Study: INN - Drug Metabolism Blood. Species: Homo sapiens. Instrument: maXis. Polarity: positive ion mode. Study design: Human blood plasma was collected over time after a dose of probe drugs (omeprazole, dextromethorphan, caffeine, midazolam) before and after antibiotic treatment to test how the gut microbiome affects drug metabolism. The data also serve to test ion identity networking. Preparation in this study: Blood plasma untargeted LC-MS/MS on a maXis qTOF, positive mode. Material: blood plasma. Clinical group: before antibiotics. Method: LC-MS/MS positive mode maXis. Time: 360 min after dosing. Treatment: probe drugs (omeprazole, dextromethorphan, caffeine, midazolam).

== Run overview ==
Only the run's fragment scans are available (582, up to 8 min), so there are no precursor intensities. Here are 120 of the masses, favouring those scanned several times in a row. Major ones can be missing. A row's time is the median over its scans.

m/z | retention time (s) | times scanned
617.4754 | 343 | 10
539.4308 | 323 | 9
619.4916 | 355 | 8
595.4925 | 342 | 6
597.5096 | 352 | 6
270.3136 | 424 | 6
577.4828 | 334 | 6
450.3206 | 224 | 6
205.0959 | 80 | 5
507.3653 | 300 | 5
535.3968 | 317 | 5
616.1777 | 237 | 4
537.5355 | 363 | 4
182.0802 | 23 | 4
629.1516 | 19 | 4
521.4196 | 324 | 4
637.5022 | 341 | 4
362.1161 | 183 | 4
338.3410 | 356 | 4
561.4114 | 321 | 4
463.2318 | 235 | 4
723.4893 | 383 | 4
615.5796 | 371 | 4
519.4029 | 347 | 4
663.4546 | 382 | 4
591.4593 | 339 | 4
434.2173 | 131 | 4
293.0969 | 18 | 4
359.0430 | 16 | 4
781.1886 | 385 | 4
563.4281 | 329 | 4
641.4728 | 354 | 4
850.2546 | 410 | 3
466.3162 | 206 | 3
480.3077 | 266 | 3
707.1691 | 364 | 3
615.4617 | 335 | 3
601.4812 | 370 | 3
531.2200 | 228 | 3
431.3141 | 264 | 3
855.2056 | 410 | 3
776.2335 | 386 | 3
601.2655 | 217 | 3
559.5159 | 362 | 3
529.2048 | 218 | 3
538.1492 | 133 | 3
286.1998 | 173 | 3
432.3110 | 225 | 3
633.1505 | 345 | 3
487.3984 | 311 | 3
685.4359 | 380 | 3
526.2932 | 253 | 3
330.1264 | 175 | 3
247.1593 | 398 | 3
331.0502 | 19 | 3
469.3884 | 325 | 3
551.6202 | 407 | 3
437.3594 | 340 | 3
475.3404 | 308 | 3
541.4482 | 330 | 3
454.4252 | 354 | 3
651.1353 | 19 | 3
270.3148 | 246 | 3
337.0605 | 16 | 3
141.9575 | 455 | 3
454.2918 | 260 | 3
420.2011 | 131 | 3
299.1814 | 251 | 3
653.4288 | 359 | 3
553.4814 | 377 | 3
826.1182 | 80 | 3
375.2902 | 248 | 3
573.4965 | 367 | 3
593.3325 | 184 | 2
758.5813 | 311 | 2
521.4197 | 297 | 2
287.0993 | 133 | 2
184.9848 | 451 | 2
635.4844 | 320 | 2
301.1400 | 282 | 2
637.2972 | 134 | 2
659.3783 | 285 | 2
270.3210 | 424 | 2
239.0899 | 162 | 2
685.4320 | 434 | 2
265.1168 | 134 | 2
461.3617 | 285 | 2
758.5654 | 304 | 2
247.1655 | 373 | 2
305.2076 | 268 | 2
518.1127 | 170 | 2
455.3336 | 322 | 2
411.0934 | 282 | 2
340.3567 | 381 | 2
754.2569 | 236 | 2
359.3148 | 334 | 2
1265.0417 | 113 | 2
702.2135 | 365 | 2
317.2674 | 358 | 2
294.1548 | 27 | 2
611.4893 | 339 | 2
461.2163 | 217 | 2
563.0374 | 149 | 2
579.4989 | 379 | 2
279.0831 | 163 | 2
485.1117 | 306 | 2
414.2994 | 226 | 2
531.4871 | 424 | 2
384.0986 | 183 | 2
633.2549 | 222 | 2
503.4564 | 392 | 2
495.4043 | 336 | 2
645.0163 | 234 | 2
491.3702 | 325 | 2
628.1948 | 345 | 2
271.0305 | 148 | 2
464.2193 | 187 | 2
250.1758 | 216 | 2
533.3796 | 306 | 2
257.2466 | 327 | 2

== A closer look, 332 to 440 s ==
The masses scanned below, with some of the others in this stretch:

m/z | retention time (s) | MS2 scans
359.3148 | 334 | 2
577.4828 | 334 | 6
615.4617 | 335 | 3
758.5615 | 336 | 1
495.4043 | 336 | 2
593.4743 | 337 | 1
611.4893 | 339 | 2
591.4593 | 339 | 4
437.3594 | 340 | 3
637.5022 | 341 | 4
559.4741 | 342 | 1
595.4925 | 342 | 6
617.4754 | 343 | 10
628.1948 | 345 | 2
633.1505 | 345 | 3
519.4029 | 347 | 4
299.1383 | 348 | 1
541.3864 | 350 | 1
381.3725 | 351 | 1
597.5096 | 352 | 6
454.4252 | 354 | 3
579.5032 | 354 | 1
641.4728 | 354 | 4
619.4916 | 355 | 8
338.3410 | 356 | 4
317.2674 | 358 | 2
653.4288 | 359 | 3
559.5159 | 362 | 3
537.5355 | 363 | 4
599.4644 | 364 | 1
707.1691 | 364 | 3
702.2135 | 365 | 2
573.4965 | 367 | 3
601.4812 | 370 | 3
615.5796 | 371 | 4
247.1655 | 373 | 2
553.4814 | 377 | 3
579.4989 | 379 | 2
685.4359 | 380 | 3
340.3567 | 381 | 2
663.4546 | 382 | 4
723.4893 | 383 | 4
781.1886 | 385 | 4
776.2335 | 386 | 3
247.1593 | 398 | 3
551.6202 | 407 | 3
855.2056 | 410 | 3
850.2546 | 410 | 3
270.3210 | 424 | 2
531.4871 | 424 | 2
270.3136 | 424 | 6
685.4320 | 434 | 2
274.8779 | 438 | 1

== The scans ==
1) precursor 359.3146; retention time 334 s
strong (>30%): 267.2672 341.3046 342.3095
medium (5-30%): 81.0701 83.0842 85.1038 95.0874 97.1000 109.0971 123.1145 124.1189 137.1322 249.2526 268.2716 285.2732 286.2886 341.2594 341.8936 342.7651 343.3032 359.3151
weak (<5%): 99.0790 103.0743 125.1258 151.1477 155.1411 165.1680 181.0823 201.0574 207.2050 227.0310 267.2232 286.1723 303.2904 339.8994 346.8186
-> Tentatively the lipid MG 18:0 (C21H42O4, [M+H]+).
Assigned peaks:
- 81.0701 C6H9+
- 83.0842 C6H11+
- 95.0874 C7H11+
- 97.1000 C7H13+
- 99.0790 C6H11O+
- 103.0743 C5H11O2+
- 137.1322 C10H17+
- 151.1477 C11H19+
- 267.2672 C18H35O+ (C3H8O3 lost)
- 341.3046 C21H41O3+ (H2O lost)
- 359.3151 precursor

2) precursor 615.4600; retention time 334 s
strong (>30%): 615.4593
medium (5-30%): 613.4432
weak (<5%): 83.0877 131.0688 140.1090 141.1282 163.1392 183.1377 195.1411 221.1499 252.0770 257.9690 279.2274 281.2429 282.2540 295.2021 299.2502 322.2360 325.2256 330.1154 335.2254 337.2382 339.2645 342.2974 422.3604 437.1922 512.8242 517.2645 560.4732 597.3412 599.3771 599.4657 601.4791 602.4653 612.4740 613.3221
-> Best ion formula, uncertain: C38H63O6+. This scan alone may not settle the call.

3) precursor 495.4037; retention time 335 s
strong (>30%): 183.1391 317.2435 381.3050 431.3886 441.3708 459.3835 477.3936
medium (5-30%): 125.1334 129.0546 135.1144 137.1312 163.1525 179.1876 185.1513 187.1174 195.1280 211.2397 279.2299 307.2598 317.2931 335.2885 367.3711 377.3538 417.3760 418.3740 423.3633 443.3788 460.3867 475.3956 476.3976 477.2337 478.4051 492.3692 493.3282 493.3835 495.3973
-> Best ion formula, uncertain: C30H55O5+.
Assigned peaks:
- 125.1334 C9H17+
- 129.0546 C6H9O3+
- 137.1312 C10H17+
- 183.1391 C11H19O2+
- 211.2397 C15H31+
- 279.2299 C18H31O2+
- 307.2598 C20H35O2+ (C10H20O3 lost)
- 417.3760 C28H49O2+ (C2H6O3 lost)
- 423.3633 C30H47O+
- 431.3886 C29H51O2+ (CH2O2 + H2O lost)
- 441.3708 C30H49O2+ (3 H2O lost)
- 459.3835 C30H51O3+ (2 H2O lost)
- 477.3936 C30H53O4+ (H2O lost)

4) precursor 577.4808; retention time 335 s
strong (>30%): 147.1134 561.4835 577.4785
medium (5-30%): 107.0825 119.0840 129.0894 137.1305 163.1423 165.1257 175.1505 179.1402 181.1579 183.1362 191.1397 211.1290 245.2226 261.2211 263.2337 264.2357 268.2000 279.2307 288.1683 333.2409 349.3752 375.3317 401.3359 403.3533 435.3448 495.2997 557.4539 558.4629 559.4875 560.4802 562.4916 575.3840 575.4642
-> Best ion formula, uncertain: C36H65O5+. This scan alone may not settle the call.

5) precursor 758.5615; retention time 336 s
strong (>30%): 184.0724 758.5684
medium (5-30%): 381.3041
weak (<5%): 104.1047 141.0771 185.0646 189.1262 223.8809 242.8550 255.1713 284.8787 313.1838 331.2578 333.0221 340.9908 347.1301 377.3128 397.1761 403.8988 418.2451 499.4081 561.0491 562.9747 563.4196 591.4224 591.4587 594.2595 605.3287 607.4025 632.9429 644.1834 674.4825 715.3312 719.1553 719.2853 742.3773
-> Tentatively the lipid PC 34:2 (C42H80NO8P, [M+H]+). This scan alone may not settle the call.
Assigned peaks:
- 184.0724 C5H15NO4P+
- 674.4825 C36H69NO8P+ (C6H12 lost)
- 758.5684 precursor

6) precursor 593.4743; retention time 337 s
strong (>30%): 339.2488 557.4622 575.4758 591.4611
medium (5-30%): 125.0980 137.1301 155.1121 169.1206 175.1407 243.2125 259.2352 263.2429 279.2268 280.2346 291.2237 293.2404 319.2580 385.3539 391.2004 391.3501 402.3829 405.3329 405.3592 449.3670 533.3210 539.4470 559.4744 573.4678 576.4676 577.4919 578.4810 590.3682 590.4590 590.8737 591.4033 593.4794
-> Best ion formula, uncertain: C36H65O6+. This scan alone may not settle the call. Much of the strong signal is not assigned to this ion.

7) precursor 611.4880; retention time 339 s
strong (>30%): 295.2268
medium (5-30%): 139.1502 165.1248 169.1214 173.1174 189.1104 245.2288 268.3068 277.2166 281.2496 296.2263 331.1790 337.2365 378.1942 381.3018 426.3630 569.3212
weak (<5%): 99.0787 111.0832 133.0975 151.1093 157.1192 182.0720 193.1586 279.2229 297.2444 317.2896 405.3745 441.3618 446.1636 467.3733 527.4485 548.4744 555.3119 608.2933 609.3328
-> Best ion formula, uncertain: C36H67O7+.
Assigned peaks:
- 99.0787 C6H11O+
- 169.1214 C10H17O2+
- 173.1174 C9H17O3+
- 189.1104 C9H17O4+
- 193.1586 C13H21O+
- 245.2288 C18H29+
- 277.2166 C18H29O2+
- 281.2496 C18H33O2+
- 295.2268 C18H31O3+
- 297.2444 C18H33O3+
- 331.1790 C16H27O7+
- 337.2365 C20H33O4+
- 381.3018 C23H41O4+
- 441.3618 C26H49O5+ (C10H18O2 lost)

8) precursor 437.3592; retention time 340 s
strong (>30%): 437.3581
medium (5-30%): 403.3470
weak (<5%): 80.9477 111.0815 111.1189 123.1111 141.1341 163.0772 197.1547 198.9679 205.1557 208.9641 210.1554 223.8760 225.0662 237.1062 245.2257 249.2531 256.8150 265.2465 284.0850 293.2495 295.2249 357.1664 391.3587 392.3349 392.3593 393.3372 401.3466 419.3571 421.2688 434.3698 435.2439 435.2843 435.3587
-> Best ion formula, uncertain: C27H49O4+. This scan alone may not settle the call.

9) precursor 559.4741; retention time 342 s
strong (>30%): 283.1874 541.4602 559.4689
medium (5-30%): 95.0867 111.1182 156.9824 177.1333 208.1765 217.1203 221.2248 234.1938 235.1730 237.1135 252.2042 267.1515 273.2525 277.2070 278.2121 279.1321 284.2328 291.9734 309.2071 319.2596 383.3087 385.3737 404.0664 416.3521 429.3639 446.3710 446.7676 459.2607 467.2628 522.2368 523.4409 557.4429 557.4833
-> Best ion formula, uncertain: C36H63O4+. This scan alone may not settle the call.

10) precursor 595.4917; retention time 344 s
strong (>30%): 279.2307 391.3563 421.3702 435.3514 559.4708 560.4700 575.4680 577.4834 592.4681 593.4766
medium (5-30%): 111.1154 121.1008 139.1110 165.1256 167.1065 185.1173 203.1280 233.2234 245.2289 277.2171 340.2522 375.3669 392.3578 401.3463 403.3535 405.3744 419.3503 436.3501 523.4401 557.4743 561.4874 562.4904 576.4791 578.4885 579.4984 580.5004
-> Best ion formula, uncertain: C36H67O6+.
Assigned peaks:
- 111.1154 C8H15+
- 121.1008 C9H13+
- 139.1110 C9H15O+
- 165.1256 C11H17O+
- 167.1065 C10H15O2+
- 185.1173 C10H17O3+
- 203.1280 C10H19O4+
- 245.2289 C18H29+
- 277.2171 C18H29O2+
- 279.2307 C18H31O2+
- 391.3563 C26H47O2+
- 403.3535 C27H47O2+ (C9H20O4 lost)
- 405.3744 C27H49O2+ (C9H18O4 lost)
- 419.3503 C27H47O3+ (C9H20O3 lost)
- 421.3702 C27H49O3+ (C9H18O3 lost)
- 435.3514 C27H47O4+ (C9H20O2 lost)
- 523.4401 C32H59O5+ (C4H8O lost)
- 557.4743 C33H65O6+ (C3H2 lost)
- 559.4708 C36H63O4+ (2 H2O lost)
- 577.4834 C36H65O5+ (H2O lost)

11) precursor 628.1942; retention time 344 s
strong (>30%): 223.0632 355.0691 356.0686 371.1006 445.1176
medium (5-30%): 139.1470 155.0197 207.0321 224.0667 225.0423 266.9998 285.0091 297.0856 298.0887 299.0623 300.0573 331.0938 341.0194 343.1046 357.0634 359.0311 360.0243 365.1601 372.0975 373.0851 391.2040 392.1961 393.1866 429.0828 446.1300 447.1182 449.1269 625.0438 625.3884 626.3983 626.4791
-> Best ion formula, uncertain: C27H34NO16+. This scan alone may not settle the call.
Assigned peaks:
- 139.1470 C10H19+
- 266.9998 C7H7O11+
- 285.0091 C7H9O12+
- 299.0623 C9H15O11+
- 300.0573 C8H14NO11+
- 331.0938 C21H15O4+
- 343.1046 C15H19O9+
- 356.0686 C7H18NO15+
- 365.1601 C19H25O7+
- 393.1866 C21H29O7+
- 429.0828 C14H21O15+ (C13H13NO lost)
- 446.1300 C18H24NO12+ (C9H10O4 lost)
- 447.1182 C18H23O13+ (C9H11NO3 lost)

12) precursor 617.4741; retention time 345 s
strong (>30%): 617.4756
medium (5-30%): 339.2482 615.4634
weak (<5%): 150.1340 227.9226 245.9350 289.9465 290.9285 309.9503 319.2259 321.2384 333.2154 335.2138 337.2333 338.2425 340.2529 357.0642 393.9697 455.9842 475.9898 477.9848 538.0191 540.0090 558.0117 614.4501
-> C36H66NaO6+; most likely C36H66O6 as [M+Na]+. No structure assigned.

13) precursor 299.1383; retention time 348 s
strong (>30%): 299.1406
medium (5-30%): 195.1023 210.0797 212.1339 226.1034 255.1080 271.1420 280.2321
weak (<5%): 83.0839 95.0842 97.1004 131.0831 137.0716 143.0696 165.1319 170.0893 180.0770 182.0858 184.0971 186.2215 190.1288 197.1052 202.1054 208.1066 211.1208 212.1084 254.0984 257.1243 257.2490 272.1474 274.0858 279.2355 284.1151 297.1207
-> Best ion formula, uncertain: C17H19N2O3+. This scan alone may not settle the call.

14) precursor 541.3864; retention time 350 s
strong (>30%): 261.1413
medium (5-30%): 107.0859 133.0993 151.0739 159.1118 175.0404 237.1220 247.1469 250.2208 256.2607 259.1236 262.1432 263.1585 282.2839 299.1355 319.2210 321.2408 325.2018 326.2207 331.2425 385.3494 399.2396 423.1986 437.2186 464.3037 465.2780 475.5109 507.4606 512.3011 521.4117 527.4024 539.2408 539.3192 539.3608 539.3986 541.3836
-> Candidate ion formulas, none certain: C29H53N2O7+ 0.08. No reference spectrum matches.

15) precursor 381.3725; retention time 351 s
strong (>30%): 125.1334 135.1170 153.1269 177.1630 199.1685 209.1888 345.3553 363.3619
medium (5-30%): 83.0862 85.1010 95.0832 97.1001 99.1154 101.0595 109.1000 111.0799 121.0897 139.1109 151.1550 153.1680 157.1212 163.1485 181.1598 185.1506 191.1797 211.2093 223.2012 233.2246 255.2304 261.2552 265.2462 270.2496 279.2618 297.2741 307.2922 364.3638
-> Best ion formula, uncertain: C25H49O2+.
Candidates for C25H48O2 [M+H]+, with the chance of each:
- 5-henicosyldihydrofuran-2(3H)-one, CCCCCCCCCCCCCCCCCCCCCC1CCC(=O)O1, p=22%
- not listed, p=78%
Assigned peaks:
- 83.0862 C6H11+
- 85.1010 C6H13+
- 97.1001 C7H13+
- 99.1154 C7H15+
- 101.0595 C5H9O2+
- 109.1000 C8H13+
- 111.0799 C7H11O+
- 125.1334 C9H17+
- 135.1170 C10H15+
- 139.1109 C9H15O+
- 153.1269 C10H17O+
- 157.1212 C9H17O2+
- 163.1485 C12H19+
- 177.1630 C13H21+
- 181.1598 C12H21O+
- 191.1797 C14H23+
- 199.1685 C12H23O2+ (C13H26 lost)
- 209.1888 C14H25O+ (C11H24O lost)
- 255.2304 C16H31O2+ (C9H18 lost)
- 345.3553 C25H45+ (2 H2O lost)
- 363.3619 C25H47O+ (H2O lost)

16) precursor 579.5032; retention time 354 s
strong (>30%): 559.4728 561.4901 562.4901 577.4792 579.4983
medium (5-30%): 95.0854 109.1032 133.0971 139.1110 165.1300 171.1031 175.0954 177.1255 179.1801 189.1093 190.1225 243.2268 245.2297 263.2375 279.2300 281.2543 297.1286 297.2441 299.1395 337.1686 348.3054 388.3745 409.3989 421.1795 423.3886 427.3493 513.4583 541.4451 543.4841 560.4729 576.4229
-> Best ion formula, uncertain: C36H67O5+. This scan alone may not settle the call.

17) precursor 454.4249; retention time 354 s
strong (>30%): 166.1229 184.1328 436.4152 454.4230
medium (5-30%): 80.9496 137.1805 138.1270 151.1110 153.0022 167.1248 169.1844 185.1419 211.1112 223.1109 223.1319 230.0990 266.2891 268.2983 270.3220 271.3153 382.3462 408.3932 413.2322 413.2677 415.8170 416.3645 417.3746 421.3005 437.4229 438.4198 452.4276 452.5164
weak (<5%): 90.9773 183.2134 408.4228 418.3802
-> Best ion formula, uncertain: C28H56NO3+.
Assigned peaks:
- 138.1270 C9H16N+
- 151.1110 C10H15O+
- 166.1229 C10H16NO+
- 184.1328 C10H18NO2+
- 268.2983 C18H38N+ (C10H18O3 lost)
- 408.4228 C27H54NO+ (CH2O2 lost)
- 436.4152 C28H54NO2+ (H2O lost)
- 454.4230 precursor

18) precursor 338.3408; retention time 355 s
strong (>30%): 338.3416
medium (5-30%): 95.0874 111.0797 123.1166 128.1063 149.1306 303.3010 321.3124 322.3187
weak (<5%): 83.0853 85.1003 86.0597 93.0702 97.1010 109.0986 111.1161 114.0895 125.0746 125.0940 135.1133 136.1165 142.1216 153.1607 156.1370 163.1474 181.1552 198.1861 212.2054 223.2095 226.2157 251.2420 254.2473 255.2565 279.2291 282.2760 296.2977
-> Probably FA 22:1 amide, C22H43NO, as [M+H]+.
Assigned peaks:
- 83.0853 C6H11+
- 85.1003 C6H13+
- 86.0597 C4H8NO+
- 93.0702 C7H9+
- 95.0874 C7H11+
- 97.1010 C7H13+
- 111.0797 C7H11O+
- 111.1161 C8H15+
- 114.0895 C6H12NO+
- 123.1166 C9H15+
- 128.1063 C7H14NO+
- 142.1216 C8H16NO+ (C14H28 lost)
- 149.1306 C11H17+
- 156.1370 C9H18NO+ (C13H26 lost)
- 163.1474 C12H19+
- 198.1861 C12H24NO+ (C10H20 lost)
- 226.2157 C14H28NO+ (C8H16 lost)
- 254.2473 C16H32NO+ (C6H12 lost)
- 282.2760 C18H36NO+ (C4H8 lost)
- 296.2977 C19H38NO+ (C3H6 lost)
- 321.3124 C22H41O+ (NH3 lost)
- 338.3416 precursor

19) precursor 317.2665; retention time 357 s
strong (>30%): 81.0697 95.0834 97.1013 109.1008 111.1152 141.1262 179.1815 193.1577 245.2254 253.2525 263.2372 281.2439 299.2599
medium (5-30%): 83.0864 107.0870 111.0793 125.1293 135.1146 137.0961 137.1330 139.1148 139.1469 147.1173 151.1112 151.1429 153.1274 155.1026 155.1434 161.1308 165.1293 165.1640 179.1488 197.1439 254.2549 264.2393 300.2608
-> The ion is C18H37O4+. This scan alone may not settle the call.
Assigned peaks:
- 81.0697 C6H9+
- 83.0864 C6H11+
- 97.1013 C7H13+
- 107.0870 C8H11+
- 109.1008 C8H13+
- 111.0793 C7H11O+
- 111.1152 C8H15+
- 137.0961 C9H13O+
- 137.1330 C10H17+
- 139.1469 C10H19+ (C8H18O4 lost)
- 141.1262 C9H17O+ (C9H20O3 lost)
- 147.1173 C11H15+
- 151.1112 C10H15O+
- 153.1274 C10H17O+
- 155.1434 C10H19O+ (C8H18O3 lost)
- 161.1308 C12H17+
- 165.1293 C11H17O+
- 165.1640 C12H21+
- 245.2254 C18H29+
- 253.2525 C17H33O+ (CH2O2 + H2O lost)
- 263.2372 C18H31O+ (3 H2O lost)
- 299.2599 C18H35O3+ (H2O lost)

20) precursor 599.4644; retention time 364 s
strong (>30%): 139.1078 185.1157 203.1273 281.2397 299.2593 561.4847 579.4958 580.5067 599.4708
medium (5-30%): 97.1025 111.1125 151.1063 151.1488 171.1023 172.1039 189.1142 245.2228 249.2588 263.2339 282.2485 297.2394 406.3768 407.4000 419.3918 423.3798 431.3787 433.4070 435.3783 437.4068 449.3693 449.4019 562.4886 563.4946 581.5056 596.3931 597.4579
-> Best ion formula, uncertain: C36H64NaO5+. Another ion of the same compound would help confirm this.

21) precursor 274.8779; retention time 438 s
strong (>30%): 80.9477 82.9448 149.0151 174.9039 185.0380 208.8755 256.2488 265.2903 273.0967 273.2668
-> Likely inorganic or metal-containing ion. This scan alone may not settle the call.

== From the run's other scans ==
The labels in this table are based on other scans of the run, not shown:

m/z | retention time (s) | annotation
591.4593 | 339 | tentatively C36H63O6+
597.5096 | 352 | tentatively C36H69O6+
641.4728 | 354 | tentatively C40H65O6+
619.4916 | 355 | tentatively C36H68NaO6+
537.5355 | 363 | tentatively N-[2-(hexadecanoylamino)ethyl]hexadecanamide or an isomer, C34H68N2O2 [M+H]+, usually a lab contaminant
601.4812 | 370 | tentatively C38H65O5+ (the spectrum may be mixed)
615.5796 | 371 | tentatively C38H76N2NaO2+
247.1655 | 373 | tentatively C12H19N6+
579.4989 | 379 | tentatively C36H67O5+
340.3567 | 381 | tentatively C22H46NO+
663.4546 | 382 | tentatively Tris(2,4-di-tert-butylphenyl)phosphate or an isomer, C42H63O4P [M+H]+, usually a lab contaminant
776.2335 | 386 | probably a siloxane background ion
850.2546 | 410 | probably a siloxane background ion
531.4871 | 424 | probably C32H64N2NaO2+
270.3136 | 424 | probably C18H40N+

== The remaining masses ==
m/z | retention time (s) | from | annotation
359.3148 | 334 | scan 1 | tentatively MG 18:0, C21H42O4 [M+H]+
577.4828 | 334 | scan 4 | tentatively C36H65O5+
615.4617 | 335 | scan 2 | tentatively C38H63O6+
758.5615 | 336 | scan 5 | tentatively PC 34:2, C42H80NO8P [M+H]+
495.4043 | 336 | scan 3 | tentatively C30H55O5+
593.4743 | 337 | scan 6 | tentatively C36H65O6+ (the spectrum may be mixed)
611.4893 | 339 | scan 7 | tentatively C36H67O7+
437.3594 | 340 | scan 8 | tentatively C27H49O4+
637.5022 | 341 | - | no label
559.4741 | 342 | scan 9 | tentatively C36H63O4+
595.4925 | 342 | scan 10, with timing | probably [M+H]+ of the molecule that gives 617.4754 (C36H66O6)
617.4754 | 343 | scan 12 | probably C36H66O6 [M+Na]+
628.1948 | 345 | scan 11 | tentatively C27H34NO16+
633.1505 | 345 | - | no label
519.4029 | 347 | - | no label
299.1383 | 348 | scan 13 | tentatively C17H19N2O3+
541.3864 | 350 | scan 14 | no label
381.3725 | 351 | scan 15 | tentatively C25H49O2+
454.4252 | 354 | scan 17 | tentatively C28H56NO3+
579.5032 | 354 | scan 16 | tentatively C36H67O5+
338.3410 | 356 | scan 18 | likely FA 22:1 amide, C22H43NO [M+H]+, usually a lab contaminant
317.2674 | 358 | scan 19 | probably C18H37O4+
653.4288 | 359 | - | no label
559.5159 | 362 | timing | probably [M+Na]+ of the molecule that gives 537.5355 (tentatively N-[2-(hexadecanoylamino)ethyl]hexadecanamide or an isomer), usually a lab contaminant
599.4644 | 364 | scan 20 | tentatively C36H64NaO5+
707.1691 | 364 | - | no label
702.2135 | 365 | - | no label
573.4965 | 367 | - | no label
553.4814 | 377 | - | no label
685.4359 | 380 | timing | probably [M+Na]+ of the molecule that gives 663.4546 (tentatively Tris(2,4-di-tert-butylphenyl)phosphate or an isomer), usually a lab contaminant
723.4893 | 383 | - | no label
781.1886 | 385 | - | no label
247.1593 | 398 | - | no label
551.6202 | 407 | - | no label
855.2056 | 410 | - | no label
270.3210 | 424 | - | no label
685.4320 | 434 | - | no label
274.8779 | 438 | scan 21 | probably an inorganic or metal-containing ion

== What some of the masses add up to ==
- At 343 s, 2 masses probably come from one molecule, C36H66O6: 617.4754 [M+Na]+ and 595.4925 [M+H]+.
- At 363 s, 2 masses probably come from one molecule, tentatively N-[2-(hexadecanoylamino)ethyl]hexadecanamide or an isomer (C34H68N2O2), usually a lab contaminant: 537.5355 [M+H]+ and 559.5159 [M+Na]+.
- At 382 s, 2 masses probably come from one molecule, tentatively Tris(2,4-di-tert-butylphenyl)phosphate or an isomer (C42H63O4P), usually a lab contaminant: 663.4546 [M+H]+ and 685.4359 [M+Na]+.